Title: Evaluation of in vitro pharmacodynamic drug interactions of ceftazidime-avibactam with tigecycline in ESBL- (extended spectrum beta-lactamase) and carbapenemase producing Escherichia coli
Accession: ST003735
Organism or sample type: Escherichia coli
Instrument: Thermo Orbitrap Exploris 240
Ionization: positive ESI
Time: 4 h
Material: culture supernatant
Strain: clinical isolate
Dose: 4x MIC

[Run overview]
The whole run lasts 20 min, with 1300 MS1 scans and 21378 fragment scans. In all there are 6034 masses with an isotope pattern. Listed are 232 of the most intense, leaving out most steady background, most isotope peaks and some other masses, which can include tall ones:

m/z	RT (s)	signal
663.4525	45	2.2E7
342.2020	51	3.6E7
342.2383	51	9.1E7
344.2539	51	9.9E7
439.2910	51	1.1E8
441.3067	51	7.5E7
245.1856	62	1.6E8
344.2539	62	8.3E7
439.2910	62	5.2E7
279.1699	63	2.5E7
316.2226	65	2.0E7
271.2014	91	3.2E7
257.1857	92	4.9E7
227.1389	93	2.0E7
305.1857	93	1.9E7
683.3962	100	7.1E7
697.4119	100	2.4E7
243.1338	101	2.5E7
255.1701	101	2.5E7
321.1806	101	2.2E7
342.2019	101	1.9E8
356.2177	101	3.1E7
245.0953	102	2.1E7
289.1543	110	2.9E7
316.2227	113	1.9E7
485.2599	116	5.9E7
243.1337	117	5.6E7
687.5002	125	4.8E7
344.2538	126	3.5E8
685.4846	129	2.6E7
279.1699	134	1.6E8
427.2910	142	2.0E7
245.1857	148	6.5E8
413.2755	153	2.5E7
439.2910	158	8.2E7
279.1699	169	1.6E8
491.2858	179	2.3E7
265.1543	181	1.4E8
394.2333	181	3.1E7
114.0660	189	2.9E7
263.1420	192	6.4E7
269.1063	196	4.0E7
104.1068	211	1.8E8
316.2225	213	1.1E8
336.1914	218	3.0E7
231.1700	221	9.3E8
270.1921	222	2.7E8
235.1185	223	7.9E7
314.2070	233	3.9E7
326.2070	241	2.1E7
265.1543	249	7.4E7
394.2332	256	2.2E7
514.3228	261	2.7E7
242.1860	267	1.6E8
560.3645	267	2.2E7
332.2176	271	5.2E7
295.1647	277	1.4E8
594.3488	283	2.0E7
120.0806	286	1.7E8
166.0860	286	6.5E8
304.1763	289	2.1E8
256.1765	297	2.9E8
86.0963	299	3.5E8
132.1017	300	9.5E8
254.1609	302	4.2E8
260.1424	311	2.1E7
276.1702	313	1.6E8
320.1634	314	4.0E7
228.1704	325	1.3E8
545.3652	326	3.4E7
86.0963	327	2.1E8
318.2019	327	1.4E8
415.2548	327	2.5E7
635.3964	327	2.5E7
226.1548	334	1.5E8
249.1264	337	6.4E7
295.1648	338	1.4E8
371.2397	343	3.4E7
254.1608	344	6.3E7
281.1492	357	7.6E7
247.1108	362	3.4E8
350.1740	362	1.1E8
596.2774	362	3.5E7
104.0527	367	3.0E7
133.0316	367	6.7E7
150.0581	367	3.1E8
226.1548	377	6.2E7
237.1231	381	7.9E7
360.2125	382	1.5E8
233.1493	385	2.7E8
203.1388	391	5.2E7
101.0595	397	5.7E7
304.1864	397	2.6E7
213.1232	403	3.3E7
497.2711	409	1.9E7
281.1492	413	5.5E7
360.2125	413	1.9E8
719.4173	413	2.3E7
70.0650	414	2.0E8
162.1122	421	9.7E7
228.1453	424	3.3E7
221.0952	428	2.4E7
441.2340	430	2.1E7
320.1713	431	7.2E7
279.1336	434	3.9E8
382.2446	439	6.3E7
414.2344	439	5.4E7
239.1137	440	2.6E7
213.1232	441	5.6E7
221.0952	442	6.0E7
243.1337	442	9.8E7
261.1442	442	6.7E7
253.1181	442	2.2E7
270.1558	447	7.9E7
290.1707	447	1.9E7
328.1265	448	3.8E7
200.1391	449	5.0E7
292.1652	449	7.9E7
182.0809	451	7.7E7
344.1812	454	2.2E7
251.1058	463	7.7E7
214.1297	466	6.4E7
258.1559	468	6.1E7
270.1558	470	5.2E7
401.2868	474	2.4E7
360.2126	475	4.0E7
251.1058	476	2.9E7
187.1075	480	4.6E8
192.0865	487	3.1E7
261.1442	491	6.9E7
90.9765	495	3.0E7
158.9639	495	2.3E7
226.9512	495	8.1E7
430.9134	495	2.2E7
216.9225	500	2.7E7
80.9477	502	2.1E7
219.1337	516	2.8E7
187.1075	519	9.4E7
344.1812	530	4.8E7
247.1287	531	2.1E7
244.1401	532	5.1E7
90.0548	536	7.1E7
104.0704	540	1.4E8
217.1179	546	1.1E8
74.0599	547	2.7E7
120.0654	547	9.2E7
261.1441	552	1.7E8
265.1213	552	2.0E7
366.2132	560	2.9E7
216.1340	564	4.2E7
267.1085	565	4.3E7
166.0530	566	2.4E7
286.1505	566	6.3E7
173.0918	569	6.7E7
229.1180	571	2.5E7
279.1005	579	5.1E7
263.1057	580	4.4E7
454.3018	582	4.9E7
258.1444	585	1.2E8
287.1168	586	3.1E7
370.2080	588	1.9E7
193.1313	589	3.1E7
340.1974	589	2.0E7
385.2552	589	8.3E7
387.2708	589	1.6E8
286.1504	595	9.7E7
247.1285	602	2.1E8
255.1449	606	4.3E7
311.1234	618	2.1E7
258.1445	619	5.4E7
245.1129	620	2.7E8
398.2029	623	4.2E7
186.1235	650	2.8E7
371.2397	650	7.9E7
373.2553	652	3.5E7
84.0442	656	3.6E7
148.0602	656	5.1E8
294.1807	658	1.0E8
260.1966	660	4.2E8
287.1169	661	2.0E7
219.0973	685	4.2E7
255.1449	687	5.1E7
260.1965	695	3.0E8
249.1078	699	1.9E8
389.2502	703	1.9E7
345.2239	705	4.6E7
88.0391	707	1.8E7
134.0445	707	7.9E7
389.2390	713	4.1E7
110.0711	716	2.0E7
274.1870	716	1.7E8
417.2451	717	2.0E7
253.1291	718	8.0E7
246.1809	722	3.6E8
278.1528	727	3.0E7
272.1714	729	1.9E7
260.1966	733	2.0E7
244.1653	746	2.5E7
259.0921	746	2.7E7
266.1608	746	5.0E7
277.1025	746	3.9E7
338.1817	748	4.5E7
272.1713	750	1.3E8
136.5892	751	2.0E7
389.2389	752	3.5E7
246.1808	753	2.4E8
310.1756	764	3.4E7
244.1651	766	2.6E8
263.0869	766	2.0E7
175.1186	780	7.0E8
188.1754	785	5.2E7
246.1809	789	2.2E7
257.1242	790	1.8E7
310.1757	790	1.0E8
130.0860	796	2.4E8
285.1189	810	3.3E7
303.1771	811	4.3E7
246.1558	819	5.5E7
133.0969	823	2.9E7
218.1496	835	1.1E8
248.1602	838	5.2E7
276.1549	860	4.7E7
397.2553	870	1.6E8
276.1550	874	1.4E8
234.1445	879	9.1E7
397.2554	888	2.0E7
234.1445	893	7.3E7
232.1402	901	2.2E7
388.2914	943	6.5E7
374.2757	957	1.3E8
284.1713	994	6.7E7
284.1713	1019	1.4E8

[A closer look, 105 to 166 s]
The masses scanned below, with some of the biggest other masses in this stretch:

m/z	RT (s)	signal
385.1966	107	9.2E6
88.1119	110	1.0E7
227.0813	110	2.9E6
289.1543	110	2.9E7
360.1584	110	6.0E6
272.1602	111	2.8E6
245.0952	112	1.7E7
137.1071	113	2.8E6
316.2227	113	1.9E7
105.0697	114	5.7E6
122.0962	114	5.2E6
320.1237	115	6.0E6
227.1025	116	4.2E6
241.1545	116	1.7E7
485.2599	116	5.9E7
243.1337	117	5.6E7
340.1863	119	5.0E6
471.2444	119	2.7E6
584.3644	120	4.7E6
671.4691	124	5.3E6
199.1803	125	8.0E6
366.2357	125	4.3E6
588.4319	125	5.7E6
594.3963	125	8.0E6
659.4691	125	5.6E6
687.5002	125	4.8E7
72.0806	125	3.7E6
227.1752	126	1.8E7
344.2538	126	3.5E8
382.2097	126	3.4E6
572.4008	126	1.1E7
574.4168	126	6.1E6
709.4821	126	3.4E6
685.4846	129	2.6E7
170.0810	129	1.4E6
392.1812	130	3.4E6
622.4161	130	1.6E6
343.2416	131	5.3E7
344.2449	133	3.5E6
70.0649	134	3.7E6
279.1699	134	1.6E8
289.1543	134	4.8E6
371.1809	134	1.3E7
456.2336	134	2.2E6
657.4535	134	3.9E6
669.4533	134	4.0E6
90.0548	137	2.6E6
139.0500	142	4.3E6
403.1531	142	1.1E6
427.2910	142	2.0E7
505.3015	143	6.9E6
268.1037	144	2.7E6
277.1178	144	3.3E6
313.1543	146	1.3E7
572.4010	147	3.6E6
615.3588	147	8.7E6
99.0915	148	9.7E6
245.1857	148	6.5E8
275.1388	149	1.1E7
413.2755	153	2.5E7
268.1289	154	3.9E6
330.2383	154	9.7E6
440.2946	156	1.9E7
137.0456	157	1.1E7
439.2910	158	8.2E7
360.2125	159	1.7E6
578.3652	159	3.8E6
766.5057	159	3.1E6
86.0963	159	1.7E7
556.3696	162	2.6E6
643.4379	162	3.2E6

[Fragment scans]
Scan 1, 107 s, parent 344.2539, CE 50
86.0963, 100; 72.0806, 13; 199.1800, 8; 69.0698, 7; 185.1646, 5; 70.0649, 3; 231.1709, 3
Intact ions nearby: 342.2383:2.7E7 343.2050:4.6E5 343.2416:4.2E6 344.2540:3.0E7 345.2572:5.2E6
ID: C17H34N3O4+; most likely C17H33N3O4 as [M+H]+. No structure assigned.
Structure candidates for C17H33N3O4 [M+H]+, most likely first:
- Ile-Ile-Val, CCC(C)C(N)C(=O)NC(C(=O)NC(C(=O)O)C(C)C)C(C)CC 18%
- Leu-Ile-Val, CCC(C)C(NC(=O)C(N)CC(C)C)C(=O)NC(C(=O)O)C(C)C 7%
- Ile-Leu-Val, CCC(C)C(N)C(=O)NC(CC(C)C)C(=O)NC(C(=O)O)C(C)C 7%
- Leu-Leu-Val, CC(C)CC(N)C(=O)NC(CC(C)C)C(=O)NC(C(=O)O)C(C)C 5%
- none of these 63%
Peaks:
- 199.1800 = C11H23N2O+
- 185.1646 = C10H21N2O+
- 86.0963 = C5H12N+
- 72.0806 = C4H10N+
- 69.0698 = C5H9+

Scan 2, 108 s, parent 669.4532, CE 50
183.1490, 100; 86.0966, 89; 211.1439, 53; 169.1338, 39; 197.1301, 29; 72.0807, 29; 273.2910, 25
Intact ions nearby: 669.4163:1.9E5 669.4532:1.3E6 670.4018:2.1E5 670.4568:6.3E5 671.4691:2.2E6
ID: Best ion formula, uncertain: C33H61N6O8+.
Peaks:
- 211.1439 = C11H19N2O2+
- 183.1490 = C10H19N2O+
- 169.1338 = C9H17N2O+
- 86.0966 = C5H12N+
- 72.0807 = C4H10N+

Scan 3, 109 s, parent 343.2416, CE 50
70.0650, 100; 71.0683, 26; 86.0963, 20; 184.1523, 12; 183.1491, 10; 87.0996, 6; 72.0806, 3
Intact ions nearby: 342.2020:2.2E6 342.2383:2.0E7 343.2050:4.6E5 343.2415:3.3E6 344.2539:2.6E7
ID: Tentatively diprotin A, CCC(C)C(N)C(=O)N1CCCC1C(=O)NC(C(=O)O)C(C)CC or a related isomer (C17H31N3O4, [M+H]+). The selected precursor is its M+1 isotope peak.

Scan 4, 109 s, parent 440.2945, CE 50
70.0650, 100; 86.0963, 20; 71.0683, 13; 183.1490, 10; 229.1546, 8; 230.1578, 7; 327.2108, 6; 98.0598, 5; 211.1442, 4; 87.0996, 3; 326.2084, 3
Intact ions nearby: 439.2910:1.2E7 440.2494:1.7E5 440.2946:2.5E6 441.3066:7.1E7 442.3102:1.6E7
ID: C22H39N4O5+; most likely C22H38N4O5 as [M+H]+. No structure assigned. The selected precursor is its M+1 isotope peak.

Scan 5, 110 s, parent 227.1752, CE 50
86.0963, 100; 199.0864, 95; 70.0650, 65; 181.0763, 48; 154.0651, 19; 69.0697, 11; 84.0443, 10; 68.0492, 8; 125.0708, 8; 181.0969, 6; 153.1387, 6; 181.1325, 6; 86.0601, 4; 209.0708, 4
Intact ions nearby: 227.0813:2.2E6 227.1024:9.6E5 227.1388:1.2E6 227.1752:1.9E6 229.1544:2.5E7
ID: Ion formula C12H23N2O2+; adduct and structure open. This scan alone may not settle the call. The spectrum may be mixed.
Peaks:
- 181.1325 = C10H17N2O+
- 153.1387 = C9H17N2+
- 125.0708 = C6H9N2O+
- 86.0963 = C5H12N+
- 84.0443 = C4H6NO+
- 70.0650 = C4H8N+
- 69.0697 = C5H9+
- 68.0492 = C4H6N+

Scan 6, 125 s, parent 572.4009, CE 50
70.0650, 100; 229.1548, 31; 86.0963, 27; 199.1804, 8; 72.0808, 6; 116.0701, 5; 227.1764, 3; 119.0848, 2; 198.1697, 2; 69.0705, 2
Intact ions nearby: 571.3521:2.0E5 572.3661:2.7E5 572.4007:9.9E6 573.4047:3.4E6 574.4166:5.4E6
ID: Best ion formula, uncertain: C28H54N5O7+. This scan alone may not settle the call.
Peaks:
- 229.1548 = C11H21N2O3+
- 199.1804 = C11H23N2O+
- 116.0701 = C5H10NO2+
- 86.0963 = C5H12N+
- 72.0808 = C4H10N+
- 70.0650 = C4H8N+

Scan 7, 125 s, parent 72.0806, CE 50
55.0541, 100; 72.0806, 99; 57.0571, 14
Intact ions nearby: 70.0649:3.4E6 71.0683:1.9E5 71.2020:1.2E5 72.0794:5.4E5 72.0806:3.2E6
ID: Ion formula C4H10N+; adduct and structure open. May be an in-source fragment.
Peaks:
- 72.0806 = C4H10N+ (precursor)
- 55.0541 = C4H7+

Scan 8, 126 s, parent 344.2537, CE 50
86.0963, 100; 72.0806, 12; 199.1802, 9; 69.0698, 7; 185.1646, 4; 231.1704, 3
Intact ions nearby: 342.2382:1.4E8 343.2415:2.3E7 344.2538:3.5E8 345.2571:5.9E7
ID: C17H34N3O4+; most likely C17H33N3O4 as [M+H]+. No structure assigned.
Structure candidates for C17H33N3O4 [M+H]+, most likely first:
- Ile-Ile-Val, CCC(C)C(N)C(=O)NC(C(=O)NC(C(=O)O)C(C)C)C(C)CC 8%
- Leu-Ile-Val, CCC(C)C(NC(=O)C(N)CC(C)C)C(=O)NC(C(=O)O)C(C)C 7%
- Ile-Leu-Val, CCC(C)C(N)C(=O)NC(CC(C)C)C(=O)NC(C(=O)O)C(C)C 6%
- Leu-Leu-Val, CC(C)CC(N)C(=O)NC(CC(C)C)C(=O)NC(C(=O)O)C(C)C 4%
- none of these 75%
Peaks:
- 199.1802 = C11H23N2O+
- 185.1646 = C10H21N2O+
- 86.0963 = C5H12N+
- 72.0806 = C4H10N+
- 69.0698 = C5H9+

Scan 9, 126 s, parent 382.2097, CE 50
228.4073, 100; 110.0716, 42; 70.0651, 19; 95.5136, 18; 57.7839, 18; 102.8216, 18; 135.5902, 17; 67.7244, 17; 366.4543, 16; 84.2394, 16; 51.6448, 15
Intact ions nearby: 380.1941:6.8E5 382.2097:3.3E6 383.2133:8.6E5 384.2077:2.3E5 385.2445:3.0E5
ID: This mass peaks at the same time as that of scan 1, and together they fit one molecule, C17H33N3O4, as [M+H]+ there and [M+K]+ here. The ion is then C17H33KN3O4+.

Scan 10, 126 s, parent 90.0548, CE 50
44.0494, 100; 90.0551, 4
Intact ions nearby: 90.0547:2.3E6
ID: C3H8NO2+; most likely C3H7NO2 as [M+H]+. No structure assigned. This scan alone may not settle the call.
Structure candidates for C3H7NO2 [M+H]+, most likely first:
- Alanine, CC(N)C(=O)O 31%
- beta-Alanine, NCCC(=O)O 3%
- Sarcosine, CNCC(=O)O 3%
- none of these 63%
Peaks:
- 90.0551 = C3H8NO2+ (precursor)
- 44.0494 = C2H6N+

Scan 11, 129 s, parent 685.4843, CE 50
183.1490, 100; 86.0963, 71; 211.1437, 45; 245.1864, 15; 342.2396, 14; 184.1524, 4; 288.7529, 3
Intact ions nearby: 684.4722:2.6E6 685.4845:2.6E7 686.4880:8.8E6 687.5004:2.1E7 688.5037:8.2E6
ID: Low-mass fragments fit 86.0963 C5H12N+. Commonly read as 86.0963 (leucine or isoleucine immonium), though other structures fit. Formula candidates: C33H69N2O12+, score 0.29.

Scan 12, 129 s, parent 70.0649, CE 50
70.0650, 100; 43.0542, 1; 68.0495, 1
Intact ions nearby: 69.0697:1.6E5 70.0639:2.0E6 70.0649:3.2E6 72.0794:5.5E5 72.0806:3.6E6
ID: Ion formula C4H8N+; adduct and structure open.
Peaks:
- 70.0650 = C4H8N+ (precursor)
- 43.0542 = C3H7+

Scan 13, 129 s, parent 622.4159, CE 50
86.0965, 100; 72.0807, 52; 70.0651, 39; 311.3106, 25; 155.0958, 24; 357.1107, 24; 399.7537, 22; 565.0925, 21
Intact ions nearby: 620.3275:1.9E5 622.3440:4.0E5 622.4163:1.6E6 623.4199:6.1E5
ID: Best ion formula, uncertain: C32H56N5O7+. This scan alone may not settle the call.
Peaks:
- 86.0965 = C5H12N+
- 72.0807 = C4H10N+
- 70.0651 = C4H8N+

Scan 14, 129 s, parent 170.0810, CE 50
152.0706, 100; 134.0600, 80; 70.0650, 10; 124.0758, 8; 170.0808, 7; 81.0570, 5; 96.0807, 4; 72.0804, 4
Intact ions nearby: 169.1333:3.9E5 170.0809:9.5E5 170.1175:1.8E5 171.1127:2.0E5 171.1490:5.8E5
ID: [M+H]+ of C8H11NO3, probably pyridoxine, Cc1ncc(CO)c(CO)c1O.
Structure candidates for C8H11NO3 [M+H]+, most likely first:
- pyridoxine, Cc1ncc(CO)c(CO)c1O 89%
- none of these 11%
Peaks:
- 170.0808 = C8H12NO3+ (precursor)
- 152.0706 = C8H10NO2+
- 134.0600 = C8H8NO+
- 124.0758 = C7H10NO+
- 96.0807 = C6H10N+
- 70.0650 = C4H8N+

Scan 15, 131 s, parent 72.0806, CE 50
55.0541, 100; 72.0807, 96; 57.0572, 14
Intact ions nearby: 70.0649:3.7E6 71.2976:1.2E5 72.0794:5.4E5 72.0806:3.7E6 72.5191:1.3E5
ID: Ion formula C4H10N+; adduct and structure open. May be an in-source fragment.
Peaks:
- 72.0807 = C4H10N+ (precursor)
- 55.0541 = C4H7+

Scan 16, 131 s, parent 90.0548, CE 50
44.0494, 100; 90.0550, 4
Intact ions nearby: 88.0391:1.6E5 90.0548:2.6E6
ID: C3H8NO2+; most likely C3H7NO2 as [M+H]+. No structure assigned. This scan alone may not settle the call.
Structure candidates for C3H7NO2 [M+H]+, most likely first:
- Alanine, CC(N)C(=O)O 31%
- none of these 69%
Peaks:
- 90.0550 = C3H8NO2+ (precursor)
- 44.0494 = C2H6N+

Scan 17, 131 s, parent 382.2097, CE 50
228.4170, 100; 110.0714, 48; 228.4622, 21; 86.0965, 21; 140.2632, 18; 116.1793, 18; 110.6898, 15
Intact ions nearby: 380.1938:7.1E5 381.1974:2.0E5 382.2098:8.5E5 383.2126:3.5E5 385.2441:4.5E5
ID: This mass peaks at the same time as that of scan 1, and the two masses fit one molecule, C17H33N3O4, as [M+H]+ there and [M+K]+ here. The ion is then C17H33KN3O4+.

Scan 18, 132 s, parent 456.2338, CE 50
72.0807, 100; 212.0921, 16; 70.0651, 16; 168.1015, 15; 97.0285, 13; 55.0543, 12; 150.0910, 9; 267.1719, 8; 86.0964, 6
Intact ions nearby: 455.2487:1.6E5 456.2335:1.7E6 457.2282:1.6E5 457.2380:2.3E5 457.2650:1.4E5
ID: Formula candidates: C21H34N3O8+, score 0.74; C19H39NO9P+, score 0.10. Top candidate: [M+H]+ of C21H33N3O8. Assuming C21H34N3O8+: peaks explained: 212.0921 C10H14NO4+, 168.1015 C9H14NO2+, 150.0910 C9H12NO+, 97.0285 C5H5O2+, 86.0964 C5H12N+, 72.0807 C4H10N+, 70.0651 C4H8N+, 55.0543 C4H7+.

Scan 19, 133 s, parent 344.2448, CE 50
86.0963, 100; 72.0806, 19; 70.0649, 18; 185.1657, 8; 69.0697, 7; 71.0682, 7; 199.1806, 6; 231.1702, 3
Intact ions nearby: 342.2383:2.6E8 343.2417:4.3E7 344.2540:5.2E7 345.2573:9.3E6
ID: Low-mass fragments fit 86.0963 C5H12N+, 72.0806 C4H10N+, 70.0649 C4H8N+, 69.0697 C5H9+. Commonly read as 86.0963 (leucine or isoleucine immonium), 70.0649 (proline immonium), though other structures fit. The spectrum may be mixed.

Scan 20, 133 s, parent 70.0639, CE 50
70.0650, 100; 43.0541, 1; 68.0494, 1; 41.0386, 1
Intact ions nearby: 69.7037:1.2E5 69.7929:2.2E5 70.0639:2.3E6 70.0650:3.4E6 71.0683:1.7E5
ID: Best ion formula, uncertain: C4H8N+.
Peaks:
- 70.0650 = C4H8N+ (precursor)
- 43.0541 = C3H7+
- 41.0386 = C3H5+

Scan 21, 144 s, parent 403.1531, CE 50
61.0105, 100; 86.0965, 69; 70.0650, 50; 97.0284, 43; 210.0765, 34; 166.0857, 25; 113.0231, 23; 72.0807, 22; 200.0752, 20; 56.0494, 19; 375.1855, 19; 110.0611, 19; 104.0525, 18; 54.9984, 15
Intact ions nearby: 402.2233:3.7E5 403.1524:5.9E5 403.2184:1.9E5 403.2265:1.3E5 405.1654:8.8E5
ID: Precursor loses C8H13NO5 to 200.0752. Low-mass fragments fit 113.0231 C5H5O3+, 97.0284 C5H5O2+, 86.0965 C5H12N+, 72.0807 C4H10N+, 70.0650 C4H8N+, 56.0494 C3H6N+. Commonly read as 86.0965 (leucine or isoleucine immonium), 70.0650 (proline immonium), though other structures fit. Formula candidates: C17H27N2O7S+, score 0.19.

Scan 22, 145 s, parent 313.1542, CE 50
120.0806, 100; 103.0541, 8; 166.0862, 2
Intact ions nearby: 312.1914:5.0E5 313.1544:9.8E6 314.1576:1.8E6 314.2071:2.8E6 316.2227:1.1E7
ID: Likely Phe-Phe, NC(Cc1ccccc1)C(=O)NC(Cc1ccccc1)C(=O)O or a close isomer (C18H20N2O3, [M+H]+). Likely class: Carboxylic acids and derivatives.
Peaks:
- 120.0806 = C8H10N+
- 103.0541 = C8H7+

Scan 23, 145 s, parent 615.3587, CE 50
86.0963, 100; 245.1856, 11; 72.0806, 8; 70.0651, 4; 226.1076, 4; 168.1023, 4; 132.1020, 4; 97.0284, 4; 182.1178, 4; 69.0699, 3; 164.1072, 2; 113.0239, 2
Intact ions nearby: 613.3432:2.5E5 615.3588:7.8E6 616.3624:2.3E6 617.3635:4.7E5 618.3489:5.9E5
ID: Low-mass fragments fit 86.0963 C5H12N+, 72.0806 C4H10N+. Commonly read as 86.0963 (leucine or isoleucine immonium), though other structures fit.

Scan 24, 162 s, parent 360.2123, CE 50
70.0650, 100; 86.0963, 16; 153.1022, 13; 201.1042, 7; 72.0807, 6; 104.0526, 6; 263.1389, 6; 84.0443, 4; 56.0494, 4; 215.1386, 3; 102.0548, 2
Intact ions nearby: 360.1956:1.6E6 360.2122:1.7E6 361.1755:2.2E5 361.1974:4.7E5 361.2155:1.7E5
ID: C16H30N3O6+; most likely C16H29N3O6 as [M+H]+. No structure assigned.
Peaks:
- 263.1389 = C14H19N2O3+
- 153.1022 = C8H13N2O+
- 86.0963 = C5H12N+
- 84.0443 = C4H6NO+
- 72.0807 = C4H10N+
- 70.0650 = C4H8N+
- 56.0494 = C3H6N+

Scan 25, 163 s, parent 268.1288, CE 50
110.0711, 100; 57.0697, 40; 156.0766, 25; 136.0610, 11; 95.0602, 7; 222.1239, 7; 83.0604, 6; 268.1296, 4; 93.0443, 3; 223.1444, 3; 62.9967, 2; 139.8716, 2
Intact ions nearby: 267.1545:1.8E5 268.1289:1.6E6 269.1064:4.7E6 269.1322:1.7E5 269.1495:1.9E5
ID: C12H18N3O4+; most likely C12H17N3O4 as [M+H]+. No structure assigned.
Peaks:
- 268.1296 = C12H18N3O4+ (precursor)
- 222.1239 = C11H16N3O2+
- 156.0766 = C6H10N3O2+
- 136.0610 = C4H10NO4+
- 110.0711 = C5H8N3+
- 95.0602 = C5H7N2+
- 83.0604 = C4H7N2+
- 57.0697 = C4H9+

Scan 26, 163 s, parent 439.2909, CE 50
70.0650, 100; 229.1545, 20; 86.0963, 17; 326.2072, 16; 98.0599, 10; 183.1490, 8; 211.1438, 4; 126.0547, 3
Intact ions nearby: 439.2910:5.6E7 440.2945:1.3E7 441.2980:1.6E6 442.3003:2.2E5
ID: C22H39N4O5+; most likely C22H38N4O5 as [M+H]+. No structure assigned. Likely class: Polypeptides.
Structure candidates for C22H38N4O5 [M+H]+, most likely first:
- CC(C)CC(N)C(=O)N1CCCC1C(=O)N1CCCC1C(=O)NC(CC(C)C)C(=O)O 4%
- CCC(C)C(NC(=O)C1CCCN1C(=O)C1CCCN1C(=O)C(N)CC(C)C)C(=O)O (in silico) 4%
- CCC(C)C(N)C(=O)N1CCCC1C(=O)N1CCCC1C(=O)NC(C(=O)O)C(C)CC (in silico) 3%
- CCC(C)C(N)C(=O)N1CCCC1C(=O)N1CCCC1C(=O)NC(CC(C)C)C(=O)O (in silico) 3%
- none of these 86%
Peaks:
- 326.2072 = C16H28N3O4+
- 229.1545 = C11H21N2O3+
- 183.1490 = C10H19N2O+
- 98.0599 = C5H8NO+
- 86.0963 = C5H12N+
- 70.0650 = C4H8N+

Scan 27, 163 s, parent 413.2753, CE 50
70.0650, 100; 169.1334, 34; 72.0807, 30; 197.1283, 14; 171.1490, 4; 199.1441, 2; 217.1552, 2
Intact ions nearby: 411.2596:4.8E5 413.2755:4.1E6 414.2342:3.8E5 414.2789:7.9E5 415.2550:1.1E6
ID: C20H37N4O5+; most likely C20H36N4O5 as [M+H]+. No structure assigned. Likely class: Polypeptides.
Structure candidates for C20H36N4O5 [M+H]+, most likely first:
- CC(C)C(NC(=O)C(NC(=O)C(NC(=O)C1CCCN1)C(C)C)C(C)C)C(=O)O (in silico) 20%
- none of these 80%
Peaks:
- 197.1283 = C10H17N2O2+
- 169.1334 = C9H17N2O+
- 72.0807 = C4H10N+
- 70.0650 = C4H8N+

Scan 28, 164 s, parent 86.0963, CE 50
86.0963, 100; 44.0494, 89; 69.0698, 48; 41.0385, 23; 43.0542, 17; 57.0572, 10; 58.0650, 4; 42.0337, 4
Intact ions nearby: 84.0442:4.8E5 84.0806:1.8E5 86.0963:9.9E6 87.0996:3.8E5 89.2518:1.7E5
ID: Ion formula C5H12N+; adduct and structure open. May be an in-source fragment.
Peaks:
- 86.0963 = C5H12N+ (precursor)
- 69.0698 = C5H9+
- 58.0650 = C3H8N+
- 44.0494 = C2H6N+
- 43.0542 = C3H7+
- 42.0337 = C2H4N+
- 41.0385 = C3H5+

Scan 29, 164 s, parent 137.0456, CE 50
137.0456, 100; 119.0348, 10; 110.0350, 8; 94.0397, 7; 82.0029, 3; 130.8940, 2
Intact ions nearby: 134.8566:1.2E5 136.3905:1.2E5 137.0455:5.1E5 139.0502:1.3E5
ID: C5H5N4O+; most likely C5H4N4O as [M+H]+. No structure assigned.
Structure candidates for C5H4N4O [M+H]+, most likely first:
- Hypoxanthine, Oc1ncnc2nc[nH]c12 37%
- 3-hydroxyimidazo[4,5-d]pyridazine, On1cnc2cnncc21 8%
- Allopurinol, Oc1ncnc2n[nH]cc12 5%
- none of these 50%
Peaks:
- 137.0456 = C5H5N4O+ (precursor)
- 119.0348 = C5H3N4+
- 110.0350 = C4H4N3O+
- 94.0397 = C4H4N3+

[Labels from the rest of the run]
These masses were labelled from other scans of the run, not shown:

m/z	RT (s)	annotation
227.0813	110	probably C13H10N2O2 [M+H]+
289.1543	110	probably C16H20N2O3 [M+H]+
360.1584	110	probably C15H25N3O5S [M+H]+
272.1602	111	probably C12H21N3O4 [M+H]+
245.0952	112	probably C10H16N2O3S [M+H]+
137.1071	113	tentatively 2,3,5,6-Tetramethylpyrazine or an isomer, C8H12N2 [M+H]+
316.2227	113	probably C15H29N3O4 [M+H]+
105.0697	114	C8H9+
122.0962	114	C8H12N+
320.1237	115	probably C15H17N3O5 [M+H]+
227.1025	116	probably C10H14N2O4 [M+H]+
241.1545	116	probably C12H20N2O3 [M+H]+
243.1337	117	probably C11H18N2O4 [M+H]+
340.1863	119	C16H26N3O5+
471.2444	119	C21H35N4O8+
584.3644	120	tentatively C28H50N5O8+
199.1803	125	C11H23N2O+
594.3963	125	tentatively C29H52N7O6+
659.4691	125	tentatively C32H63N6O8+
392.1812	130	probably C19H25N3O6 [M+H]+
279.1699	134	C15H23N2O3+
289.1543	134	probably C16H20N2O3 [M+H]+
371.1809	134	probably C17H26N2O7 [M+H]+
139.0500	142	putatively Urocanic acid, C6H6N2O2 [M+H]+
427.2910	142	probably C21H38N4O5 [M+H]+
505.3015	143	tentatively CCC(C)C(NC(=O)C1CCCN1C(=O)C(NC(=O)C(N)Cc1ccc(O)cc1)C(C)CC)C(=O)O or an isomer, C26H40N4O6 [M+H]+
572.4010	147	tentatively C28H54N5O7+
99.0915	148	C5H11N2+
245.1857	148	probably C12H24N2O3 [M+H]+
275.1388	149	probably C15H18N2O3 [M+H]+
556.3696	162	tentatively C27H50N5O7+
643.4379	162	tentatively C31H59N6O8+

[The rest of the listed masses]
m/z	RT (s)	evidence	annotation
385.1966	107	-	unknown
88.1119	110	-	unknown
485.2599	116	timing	probably [2M+H]+ of the molecule that gives 243.1337 (C11H18N2O4)
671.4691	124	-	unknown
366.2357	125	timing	probably [M+Na]+ of the molecule that gives 344.2538 (C17H33N3O4)
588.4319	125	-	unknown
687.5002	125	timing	probably [2M+H]+ of the molecule that gives 344.2538 (C17H33N3O4)
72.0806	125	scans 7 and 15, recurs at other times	C4H10N+ (perhaps background, or a peak's tail)
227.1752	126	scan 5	probably C12H23N2O2+ (the spectrum may be mixed)
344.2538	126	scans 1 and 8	probably C17H33N3O4 [M+H]+
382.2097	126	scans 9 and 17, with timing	probably [M+K]+ of the molecule that gives 344.2538 (C17H33N3O4)
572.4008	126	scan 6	tentatively C28H54N5O7+
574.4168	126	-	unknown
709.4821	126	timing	probably [2M+Na]+ of the molecule that gives 344.2538 (C17H33N3O4)
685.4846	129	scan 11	unknown
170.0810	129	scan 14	likely pyridoxine, C8H11NO3 [M+H]+
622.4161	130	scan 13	tentatively C32H56N5O7+
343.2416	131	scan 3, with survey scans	probably an isotope peak of 342.2382
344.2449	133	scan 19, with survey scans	probably an isotope peak of 342.2382
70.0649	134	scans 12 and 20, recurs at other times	C4H8N+ (perhaps background, or a peak's tail)
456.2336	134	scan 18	unknown
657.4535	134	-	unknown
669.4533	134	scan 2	tentatively C33H61N6O8+
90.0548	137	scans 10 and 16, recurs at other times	probably C3H7NO2 [M+H]+ (perhaps background, or a peak's tail)
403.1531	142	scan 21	unknown
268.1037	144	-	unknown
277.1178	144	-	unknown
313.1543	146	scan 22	likely Phe-Phe or an isomer, C18H20N2O3 [M+H]+
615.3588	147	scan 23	unknown
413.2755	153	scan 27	probably C20H36N4O5 [M+H]+
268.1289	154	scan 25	probably C12H17N3O4 [M+H]+
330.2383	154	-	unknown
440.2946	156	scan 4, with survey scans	probably an isotope peak of 439.2910
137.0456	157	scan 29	probably C5H4N4O [M+H]+
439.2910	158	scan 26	probably C22H38N4O5 [M+H]+
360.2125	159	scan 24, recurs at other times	probably C16H29N3O6 [M+H]+ (perhaps background, or a peak's tail)
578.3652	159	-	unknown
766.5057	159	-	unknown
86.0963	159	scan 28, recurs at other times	C5H12N+ (perhaps background, or a peak's tail)

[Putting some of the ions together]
- At 117 s, 2 masses probably come from one molecule, C11H18N2O4: 243.1337 [M+H]+ and 485.2599 [2M+H]+.
- At 126 s, 5 masses probably come from one molecule, C17H33N3O4: 344.2538 [M+H]+, 366.2357 [M+Na]+, 382.2097 [M+K]+, 687.5002 [2M+H]+ and 709.4821 [2M+Na]+.